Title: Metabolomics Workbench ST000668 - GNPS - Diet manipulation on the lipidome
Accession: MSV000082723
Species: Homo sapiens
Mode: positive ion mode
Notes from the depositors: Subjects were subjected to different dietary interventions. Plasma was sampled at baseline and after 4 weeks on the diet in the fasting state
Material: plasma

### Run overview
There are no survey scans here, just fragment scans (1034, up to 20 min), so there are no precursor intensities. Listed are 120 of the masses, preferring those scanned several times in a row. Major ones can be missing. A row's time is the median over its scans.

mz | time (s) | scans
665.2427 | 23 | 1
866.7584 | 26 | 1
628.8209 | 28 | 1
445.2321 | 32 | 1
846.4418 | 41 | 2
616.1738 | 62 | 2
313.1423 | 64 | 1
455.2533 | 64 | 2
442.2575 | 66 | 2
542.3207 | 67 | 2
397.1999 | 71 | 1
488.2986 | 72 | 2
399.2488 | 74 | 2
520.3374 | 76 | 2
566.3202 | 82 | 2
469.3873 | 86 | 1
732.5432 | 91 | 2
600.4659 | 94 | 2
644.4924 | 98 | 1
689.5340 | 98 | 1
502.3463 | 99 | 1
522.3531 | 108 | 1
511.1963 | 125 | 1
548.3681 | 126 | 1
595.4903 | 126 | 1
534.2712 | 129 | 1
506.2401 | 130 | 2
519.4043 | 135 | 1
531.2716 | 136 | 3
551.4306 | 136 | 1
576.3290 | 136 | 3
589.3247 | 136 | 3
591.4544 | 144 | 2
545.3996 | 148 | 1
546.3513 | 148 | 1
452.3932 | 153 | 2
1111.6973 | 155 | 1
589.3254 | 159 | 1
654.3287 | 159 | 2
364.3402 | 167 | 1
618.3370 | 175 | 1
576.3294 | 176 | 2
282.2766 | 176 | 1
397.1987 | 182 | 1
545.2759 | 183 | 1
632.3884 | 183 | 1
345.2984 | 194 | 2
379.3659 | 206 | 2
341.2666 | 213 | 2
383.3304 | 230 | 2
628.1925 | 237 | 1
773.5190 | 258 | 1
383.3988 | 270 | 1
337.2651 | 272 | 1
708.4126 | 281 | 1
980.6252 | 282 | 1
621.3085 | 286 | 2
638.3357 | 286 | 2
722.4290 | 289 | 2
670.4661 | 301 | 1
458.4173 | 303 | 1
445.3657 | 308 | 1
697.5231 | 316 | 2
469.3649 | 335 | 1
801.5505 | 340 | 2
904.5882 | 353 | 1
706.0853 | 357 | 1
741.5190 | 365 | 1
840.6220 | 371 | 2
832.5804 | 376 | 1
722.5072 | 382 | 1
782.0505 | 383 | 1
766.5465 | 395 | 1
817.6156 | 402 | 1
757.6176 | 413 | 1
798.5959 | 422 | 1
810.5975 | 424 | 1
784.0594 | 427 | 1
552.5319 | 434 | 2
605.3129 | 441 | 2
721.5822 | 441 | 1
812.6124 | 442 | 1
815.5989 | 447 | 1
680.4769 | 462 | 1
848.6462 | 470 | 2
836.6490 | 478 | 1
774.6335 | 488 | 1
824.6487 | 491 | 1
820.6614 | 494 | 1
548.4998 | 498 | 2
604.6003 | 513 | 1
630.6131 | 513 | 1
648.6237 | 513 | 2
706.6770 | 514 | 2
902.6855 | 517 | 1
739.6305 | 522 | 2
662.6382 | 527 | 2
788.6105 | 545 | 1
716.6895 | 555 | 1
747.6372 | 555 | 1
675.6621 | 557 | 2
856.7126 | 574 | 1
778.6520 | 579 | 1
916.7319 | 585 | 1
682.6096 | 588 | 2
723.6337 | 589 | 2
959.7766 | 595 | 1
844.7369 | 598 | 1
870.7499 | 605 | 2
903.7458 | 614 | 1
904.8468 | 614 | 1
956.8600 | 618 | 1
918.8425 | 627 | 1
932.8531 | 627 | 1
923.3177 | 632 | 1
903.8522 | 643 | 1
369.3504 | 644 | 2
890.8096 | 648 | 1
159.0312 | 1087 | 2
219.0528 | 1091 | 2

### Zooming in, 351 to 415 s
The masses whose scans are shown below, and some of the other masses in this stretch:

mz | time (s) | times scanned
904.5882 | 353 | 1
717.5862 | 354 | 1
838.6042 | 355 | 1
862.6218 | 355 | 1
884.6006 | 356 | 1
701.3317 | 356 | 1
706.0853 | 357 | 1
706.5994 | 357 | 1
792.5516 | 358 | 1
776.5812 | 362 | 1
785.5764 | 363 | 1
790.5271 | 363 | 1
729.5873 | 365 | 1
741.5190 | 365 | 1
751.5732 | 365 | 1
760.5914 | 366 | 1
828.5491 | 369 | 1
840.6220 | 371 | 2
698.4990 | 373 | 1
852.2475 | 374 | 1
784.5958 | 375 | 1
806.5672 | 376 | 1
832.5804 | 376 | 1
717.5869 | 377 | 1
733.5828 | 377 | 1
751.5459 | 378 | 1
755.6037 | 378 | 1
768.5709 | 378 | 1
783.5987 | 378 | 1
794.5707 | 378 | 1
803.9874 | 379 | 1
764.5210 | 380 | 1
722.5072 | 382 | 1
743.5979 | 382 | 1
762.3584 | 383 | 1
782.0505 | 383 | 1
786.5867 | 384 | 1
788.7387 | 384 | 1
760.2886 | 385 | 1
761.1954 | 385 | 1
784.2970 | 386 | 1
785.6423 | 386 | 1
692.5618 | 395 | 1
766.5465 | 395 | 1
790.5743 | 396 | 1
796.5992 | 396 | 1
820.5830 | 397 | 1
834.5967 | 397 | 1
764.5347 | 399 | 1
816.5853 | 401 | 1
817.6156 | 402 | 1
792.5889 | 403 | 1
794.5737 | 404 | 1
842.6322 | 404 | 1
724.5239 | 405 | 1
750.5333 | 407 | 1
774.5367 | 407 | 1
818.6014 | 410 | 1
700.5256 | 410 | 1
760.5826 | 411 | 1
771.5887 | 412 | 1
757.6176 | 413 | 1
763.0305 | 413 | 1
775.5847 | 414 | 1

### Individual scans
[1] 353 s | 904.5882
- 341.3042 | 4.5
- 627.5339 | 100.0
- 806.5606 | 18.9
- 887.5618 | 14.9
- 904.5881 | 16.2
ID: C47H87NO13P+; most likely C47H83O13P as [M+NH4]+. No structure assigned. Estimated probability 0.99. Likely class: Glycerophospholipids.
Annotated peaks:
  904.5881 C47H87NO13P+ (precursor)
  887.5618 C47H84O13P+
  627.5339 C41H71O4+
  341.3042 C21H41O3+

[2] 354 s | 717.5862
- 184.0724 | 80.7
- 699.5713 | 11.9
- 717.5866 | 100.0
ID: Level 3: SM 35:1;O2 | C40H81N2O6P | [M+H]+.
Annotated peaks:
  717.5866 C40H82N2O6P+ (precursor)
  184.0724 C5H15NO4P+

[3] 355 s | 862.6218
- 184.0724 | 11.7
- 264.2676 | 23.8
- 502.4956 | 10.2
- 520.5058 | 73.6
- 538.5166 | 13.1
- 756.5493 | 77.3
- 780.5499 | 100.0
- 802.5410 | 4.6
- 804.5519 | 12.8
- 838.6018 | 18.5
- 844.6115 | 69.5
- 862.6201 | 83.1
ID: C46H88NO13+; most likely C46H87NO13 as [M+H]+. No structure assigned. Estimated probability 0.93. Likely class: Sphingolipids.
Annotated peaks:
  862.6201 C46H88NO13+ (precursor)
  844.6115 C46H86NO12+
  780.5499 C40H78NO13+
  756.5493 C38H78NO13+
  538.5166 C34H68NO3+
  520.5058 C34H66NO2+
  502.4956 C34H64NO+
  264.2676 C18H34N+

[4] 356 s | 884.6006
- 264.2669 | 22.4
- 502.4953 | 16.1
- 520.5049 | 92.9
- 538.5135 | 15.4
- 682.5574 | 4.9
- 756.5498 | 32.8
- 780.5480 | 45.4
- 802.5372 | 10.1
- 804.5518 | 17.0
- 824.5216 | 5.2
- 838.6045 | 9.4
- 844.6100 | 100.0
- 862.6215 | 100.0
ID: Appears at about the same time as scan 3, and together they fit one molecule, C46H87NO13, as [M+H]+ there and [M+Na]+ here. So this ion is probably C46H87NNaO13+.
Annotated peaks:
  838.6045 C45H85NNaO11+
  538.5135 C34H68NO3+

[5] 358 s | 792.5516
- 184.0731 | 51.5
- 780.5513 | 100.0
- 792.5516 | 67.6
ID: C45H79NO8P+; most likely C45H78NO8P as [M+H]+. No structure assigned. A better scan would help confirm this. Estimated probability 0.83.
Annotated peaks:
  792.5516 C45H79NO8P+ (precursor)
  184.0731 C5H15NO4P+

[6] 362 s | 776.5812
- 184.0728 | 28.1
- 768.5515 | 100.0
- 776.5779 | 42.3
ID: Tentative composition C42H83NO9P+. A better scan would help confirm this. Much of the strong signal is not assigned to this ion.

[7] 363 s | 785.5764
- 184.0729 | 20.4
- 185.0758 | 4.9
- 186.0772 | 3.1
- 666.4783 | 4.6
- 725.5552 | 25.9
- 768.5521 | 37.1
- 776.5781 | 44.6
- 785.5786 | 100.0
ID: Tentative composition C43H82N2O8P+. Estimated probability 0.64.
Annotated peaks:
  785.5786 C43H82N2O8P+ (precursor)
  768.5521 C43H79NO8P+
  725.5552 C41H78N2O6P+
  184.0729 C5H15NO4P+

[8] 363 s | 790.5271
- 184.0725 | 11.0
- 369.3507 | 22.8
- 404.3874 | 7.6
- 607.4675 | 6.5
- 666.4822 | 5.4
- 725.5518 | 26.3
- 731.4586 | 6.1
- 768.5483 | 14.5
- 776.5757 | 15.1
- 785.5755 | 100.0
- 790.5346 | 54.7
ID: Tentative composition C43H78NNaO8P+. This ion alone may not settle the call. Much of the strong signal is not assigned to this ion.

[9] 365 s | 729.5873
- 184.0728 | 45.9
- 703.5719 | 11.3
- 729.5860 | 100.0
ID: Probably SM 36:2;O2, C41H81N2O6P, as [M+H]+. Estimated probability 0.83.
Annotated peaks:
  729.5860 C41H82N2O6P+ (precursor)
  703.5719 C39H80N2O6P+
  184.0728 C5H15NO4P+

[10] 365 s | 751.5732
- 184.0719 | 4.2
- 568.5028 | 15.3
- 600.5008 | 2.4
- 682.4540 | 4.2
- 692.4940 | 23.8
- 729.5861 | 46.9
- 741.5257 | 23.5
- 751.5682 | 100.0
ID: Elutes with scan 9, and together they fit one molecule, C41H81N2O6P, as [M+H]+ there and [M+Na]+ here. The ion is then C41H81N2NaO6P+.

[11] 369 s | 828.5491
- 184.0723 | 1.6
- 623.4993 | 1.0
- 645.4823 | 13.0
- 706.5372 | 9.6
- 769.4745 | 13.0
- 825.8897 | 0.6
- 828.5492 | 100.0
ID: C46H80NNaO8P+; most likely C46H80NO8P as [M+Na]+. No structure assigned. Estimated probability 0.89.
Annotated peaks:
  828.5492 C46H80NNaO8P+ (precursor)
  769.4745 C43H71NaO8P+

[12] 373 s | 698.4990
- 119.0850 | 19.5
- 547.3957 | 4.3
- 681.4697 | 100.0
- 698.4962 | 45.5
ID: Tentative composition C42H68NO7+. Estimated probability 0.58.
Ranked candidates for C42H64O7 [M+NH4]+:
  CCCCCCCCCCCCCCCCCC(=O)OCC(O)C1OC(c2ccc(C)c(C)c2)OC2COC(c3ccc(C)c(C)c3)OC21 (0.14)
  something else (0.86)
Annotated peaks:
  698.4962 C42H68NO7+ (precursor)
  681.4697 C42H65O7+
  547.3957 C33H55O6+
  119.0850 C9H11+

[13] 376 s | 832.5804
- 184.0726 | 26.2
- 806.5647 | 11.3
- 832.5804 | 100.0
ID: C48H83NO8P+; most likely C48H82NO8P as [M+H]+. No structure assigned. Estimated probability 0.81.
Annotated peaks:
  832.5804 C48H83NO8P+ (precursor)
  806.5647 C46H81NO8P+
  184.0726 C5H15NO4P+

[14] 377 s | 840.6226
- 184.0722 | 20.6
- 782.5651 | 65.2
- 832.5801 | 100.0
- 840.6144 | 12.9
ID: Tentative composition C47H88N2O8P+. What was isolated is the M+1 isotope of that ion.

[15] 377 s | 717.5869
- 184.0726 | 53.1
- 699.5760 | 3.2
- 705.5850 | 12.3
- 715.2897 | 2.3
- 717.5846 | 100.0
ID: Level 3: SM 35:1;O2 | C40H81N2O6P | [M+H]+. Only the total of carbons and double bonds is known.
Annotated peaks:
  717.5846 C40H82N2O6P+ (precursor)
  699.5760 C40H80N2O5P+
  184.0726 C5H15NO4P+

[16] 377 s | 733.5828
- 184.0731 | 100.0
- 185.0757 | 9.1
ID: A weak lead: SM 35:1;O3, C40H81N2O7P, [M+H]+. Estimated probability 0.70.
Annotated peaks:
  184.0731 C5H15NO4P+

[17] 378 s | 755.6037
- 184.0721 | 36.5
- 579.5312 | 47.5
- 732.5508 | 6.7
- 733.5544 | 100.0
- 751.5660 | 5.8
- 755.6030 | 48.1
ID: Tentative composition C43H84N2O6P+.

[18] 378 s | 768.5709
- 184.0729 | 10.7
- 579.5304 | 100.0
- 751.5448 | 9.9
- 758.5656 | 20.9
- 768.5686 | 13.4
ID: PG 34:0, C40H79O10P, [M+NH4]+; phosphatidylglycerol (or its isomer BMP) by its class-specific fragments.
Annotated peaks:
  768.5686 C40H83NO10P+ (precursor)
  751.5448 C40H80O10P+
  579.5304 C37H71O4+

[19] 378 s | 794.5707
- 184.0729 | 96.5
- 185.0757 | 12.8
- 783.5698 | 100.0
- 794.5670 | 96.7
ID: The ion is C45H81NO8P+. A better scan would help confirm this.

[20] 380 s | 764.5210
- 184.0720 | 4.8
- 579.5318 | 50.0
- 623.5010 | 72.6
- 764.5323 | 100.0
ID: Tentative composition C43H75NO8P+. Estimated probability 0.89. Likely class: Glycerophospholipids. A better scan would help confirm this.
Annotated peaks:
  623.5010 C41H67O4+
  579.5318 C37H71O4+
  184.0720 C5H15NO4P+

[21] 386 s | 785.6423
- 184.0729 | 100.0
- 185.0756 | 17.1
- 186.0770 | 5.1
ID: Lipid SM 40:2;O2 (C45H89N2O6P, [M+H]+); chains and positions are not fixed. Estimated probability 0.91.
Annotated peaks:
  184.0729 C5H15NO4P+

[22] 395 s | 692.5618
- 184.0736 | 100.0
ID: Lipid PC O-30:0 (C38H78NO7P, [M+H]+); chains and positions are not fixed. Estimated probability 1.00.

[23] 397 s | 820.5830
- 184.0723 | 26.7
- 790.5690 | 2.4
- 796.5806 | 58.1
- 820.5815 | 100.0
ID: Tentative composition C47H83NO8P+.

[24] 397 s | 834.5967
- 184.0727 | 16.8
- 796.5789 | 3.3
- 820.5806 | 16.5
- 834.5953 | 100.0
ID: C48H85NO8P+; most likely C48H84NO8P as [M+H]+. No structure assigned. Estimated probability 0.81. Likely class: Glycerophospholipids.
Annotated peaks:
  834.5953 C48H85NO8P+ (precursor)
  820.5806 C47H83NO8P+
  796.5789 C45H83NO8P+
  184.0727 C5H15NO4P+

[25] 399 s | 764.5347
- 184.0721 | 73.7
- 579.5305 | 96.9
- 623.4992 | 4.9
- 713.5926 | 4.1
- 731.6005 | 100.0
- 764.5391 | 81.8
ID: The ion is C40H79NO10P+. Estimated probability 0.92.
Annotated peaks:
  764.5391 C40H79NO10P+ (precursor)
  623.4992 C34H72O7P+
  579.5305 C37H71O4+
  184.0721 C5H15NO4P+

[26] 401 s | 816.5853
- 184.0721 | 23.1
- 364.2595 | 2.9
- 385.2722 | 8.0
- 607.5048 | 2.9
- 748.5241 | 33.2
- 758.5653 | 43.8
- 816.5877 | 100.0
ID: Lipid: PC O-40:8 (C48H82NO7P, [M+H]+).
Annotated peaks:
  816.5877 C48H83NO7P+ (precursor)
  748.5241 C43H75NO7P+
  184.0721 C5H15NO4P+

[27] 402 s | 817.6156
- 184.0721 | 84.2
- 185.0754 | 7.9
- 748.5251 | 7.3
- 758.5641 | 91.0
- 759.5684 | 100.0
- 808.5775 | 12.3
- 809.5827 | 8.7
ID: Tentative composition C45H87NO9P+. What was isolated is the M+1 isotope of that ion. Estimated probability 0.58.

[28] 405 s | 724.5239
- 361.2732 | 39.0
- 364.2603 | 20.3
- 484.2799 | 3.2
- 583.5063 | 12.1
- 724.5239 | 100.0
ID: A weak lead: PE O-36:5, C41H74NO7P, [M+H]+. Estimated probability 0.59.
Annotated peaks:
  724.5239 C41H75NO7P+ (precursor)
  583.5063 C39H67O3+
  484.2799 C25H43NO6P+
  361.2732 C23H37O3+

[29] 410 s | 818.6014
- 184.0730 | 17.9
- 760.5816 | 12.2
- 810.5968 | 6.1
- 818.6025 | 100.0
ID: Tentative composition C48H85NO7P+. A better scan would help confirm this.

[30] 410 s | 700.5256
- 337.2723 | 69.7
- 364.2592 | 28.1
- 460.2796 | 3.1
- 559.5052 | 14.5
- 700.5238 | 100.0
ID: A weak lead: PE O-34:3, C39H74NO7P, [M+H]+. Estimated probability 0.58.
Annotated peaks:
  700.5238 C39H75NO7P+ (precursor)
  559.5052 C37H67O3+
  460.2796 C23H43NO6P+
  364.2592 C18H39NO4P+
  337.2723 C21H37O3+

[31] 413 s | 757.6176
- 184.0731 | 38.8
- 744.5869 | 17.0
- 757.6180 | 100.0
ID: C43H86N2O6P+; most likely C43H85N2O6P as [M+H]+. No structure assigned. Estimated probability 1.00. Likely class: Sphingolipids.
Annotated peaks:
  757.6180 C43H86N2O6P+ (precursor)
  184.0731 C5H15NO4P+

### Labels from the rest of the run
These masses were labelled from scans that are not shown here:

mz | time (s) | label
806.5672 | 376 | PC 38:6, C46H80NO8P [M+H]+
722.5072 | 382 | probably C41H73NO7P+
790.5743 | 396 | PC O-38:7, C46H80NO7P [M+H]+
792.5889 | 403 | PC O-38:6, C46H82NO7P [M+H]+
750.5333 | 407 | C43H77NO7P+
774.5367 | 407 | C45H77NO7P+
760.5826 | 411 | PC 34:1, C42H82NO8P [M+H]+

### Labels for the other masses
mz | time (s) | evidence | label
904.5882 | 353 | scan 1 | probably C47H83O13P [M+NH4]+
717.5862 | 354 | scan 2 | SM 35:1;O2, C40H81N2O6P [M+H]+
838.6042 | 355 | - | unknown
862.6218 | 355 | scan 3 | probably C46H87NO13 [M+H]+
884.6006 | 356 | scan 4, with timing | probably [M+Na]+ of the molecule that gives 862.6218 (C46H87NO13)
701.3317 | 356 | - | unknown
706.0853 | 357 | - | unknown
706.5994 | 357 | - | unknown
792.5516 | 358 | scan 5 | probably C45H78NO8P [M+H]+
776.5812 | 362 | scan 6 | tentatively C42H83NO9P+ (the spectrum may be mixed)
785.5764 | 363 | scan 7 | tentatively C43H82N2O8P+
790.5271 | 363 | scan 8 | tentatively C43H78NNaO8P+ (the spectrum may be mixed)
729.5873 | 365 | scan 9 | likely SM 36:2;O2, C41H81N2O6P [M+H]+
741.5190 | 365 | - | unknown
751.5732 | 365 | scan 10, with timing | probably [M+Na]+ of the molecule that gives 729.5873 (likely SM 36:2;O2)
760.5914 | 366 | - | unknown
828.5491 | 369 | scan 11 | probably C46H80NO8P [M+Na]+
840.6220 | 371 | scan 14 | perhaps an isotope peak of C47H88N2O8P+
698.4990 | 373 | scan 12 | tentatively C42H68NO7+
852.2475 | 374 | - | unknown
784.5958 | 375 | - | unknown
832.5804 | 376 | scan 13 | probably C48H82NO8P [M+H]+
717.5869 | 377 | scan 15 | SM 35:1;O2, C40H81N2O6P [M+H]+
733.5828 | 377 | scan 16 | tentatively SM 35:1;O3, C40H81N2O7P [M+H]+
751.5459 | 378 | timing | probably [M+H]+ of the molecule that gives 768.5709 (PG 34:0 or its isomer BMP)
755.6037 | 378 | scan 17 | tentatively C43H84N2O6P+
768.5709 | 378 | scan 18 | PG 34:0 or its isomer BMP, C40H79O10P [M+NH4]+
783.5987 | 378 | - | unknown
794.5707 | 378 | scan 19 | probably C45H81NO8P+
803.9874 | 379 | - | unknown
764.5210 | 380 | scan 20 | tentatively C43H75NO8P+
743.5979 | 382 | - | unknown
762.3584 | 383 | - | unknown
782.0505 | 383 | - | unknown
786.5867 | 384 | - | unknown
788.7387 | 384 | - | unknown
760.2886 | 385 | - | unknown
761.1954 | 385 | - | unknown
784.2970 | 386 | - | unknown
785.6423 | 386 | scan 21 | SM 40:2;O2, C45H89N2O6P [M+H]+
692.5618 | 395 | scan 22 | PC O-30:0, C38H78NO7P [M+H]+
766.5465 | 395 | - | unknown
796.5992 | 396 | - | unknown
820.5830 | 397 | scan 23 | tentatively C47H83NO8P+
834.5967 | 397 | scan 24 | probably C48H84NO8P [M+H]+
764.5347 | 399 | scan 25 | C40H79NO10P+
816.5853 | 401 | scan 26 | PC O-40:8, C48H82NO7P [M+H]+
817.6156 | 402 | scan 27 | perhaps an isotope peak of C45H87NO9P+
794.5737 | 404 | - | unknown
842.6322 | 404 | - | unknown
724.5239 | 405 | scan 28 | tentatively PE O-36:5, C41H74NO7P [M+H]+
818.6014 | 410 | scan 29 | tentatively C48H85NO7P+
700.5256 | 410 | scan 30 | tentatively PE O-34:3, C39H74NO7P [M+H]+
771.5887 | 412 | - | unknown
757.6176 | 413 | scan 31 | probably C43H85N2O6P [M+H]+
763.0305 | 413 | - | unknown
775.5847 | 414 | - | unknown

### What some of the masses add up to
- At 355 s, 2 masses probably come from one molecule, C46H87NO13: 862.6218 [M+H]+ and 884.6006 [M+Na]+.
- At 365 s, 2 masses probably come from one molecule, likely SM 36:2;O2 (C41H81N2O6P): 729.5873 [M+H]+ and 751.5732 [M+Na]+.
- At 378 s, 2 masses probably come from one molecule, PG 34:0 or its isomer BMP (C40H79O10P): 768.5709 [M+NH4]+ and 751.5459 [M+H]+.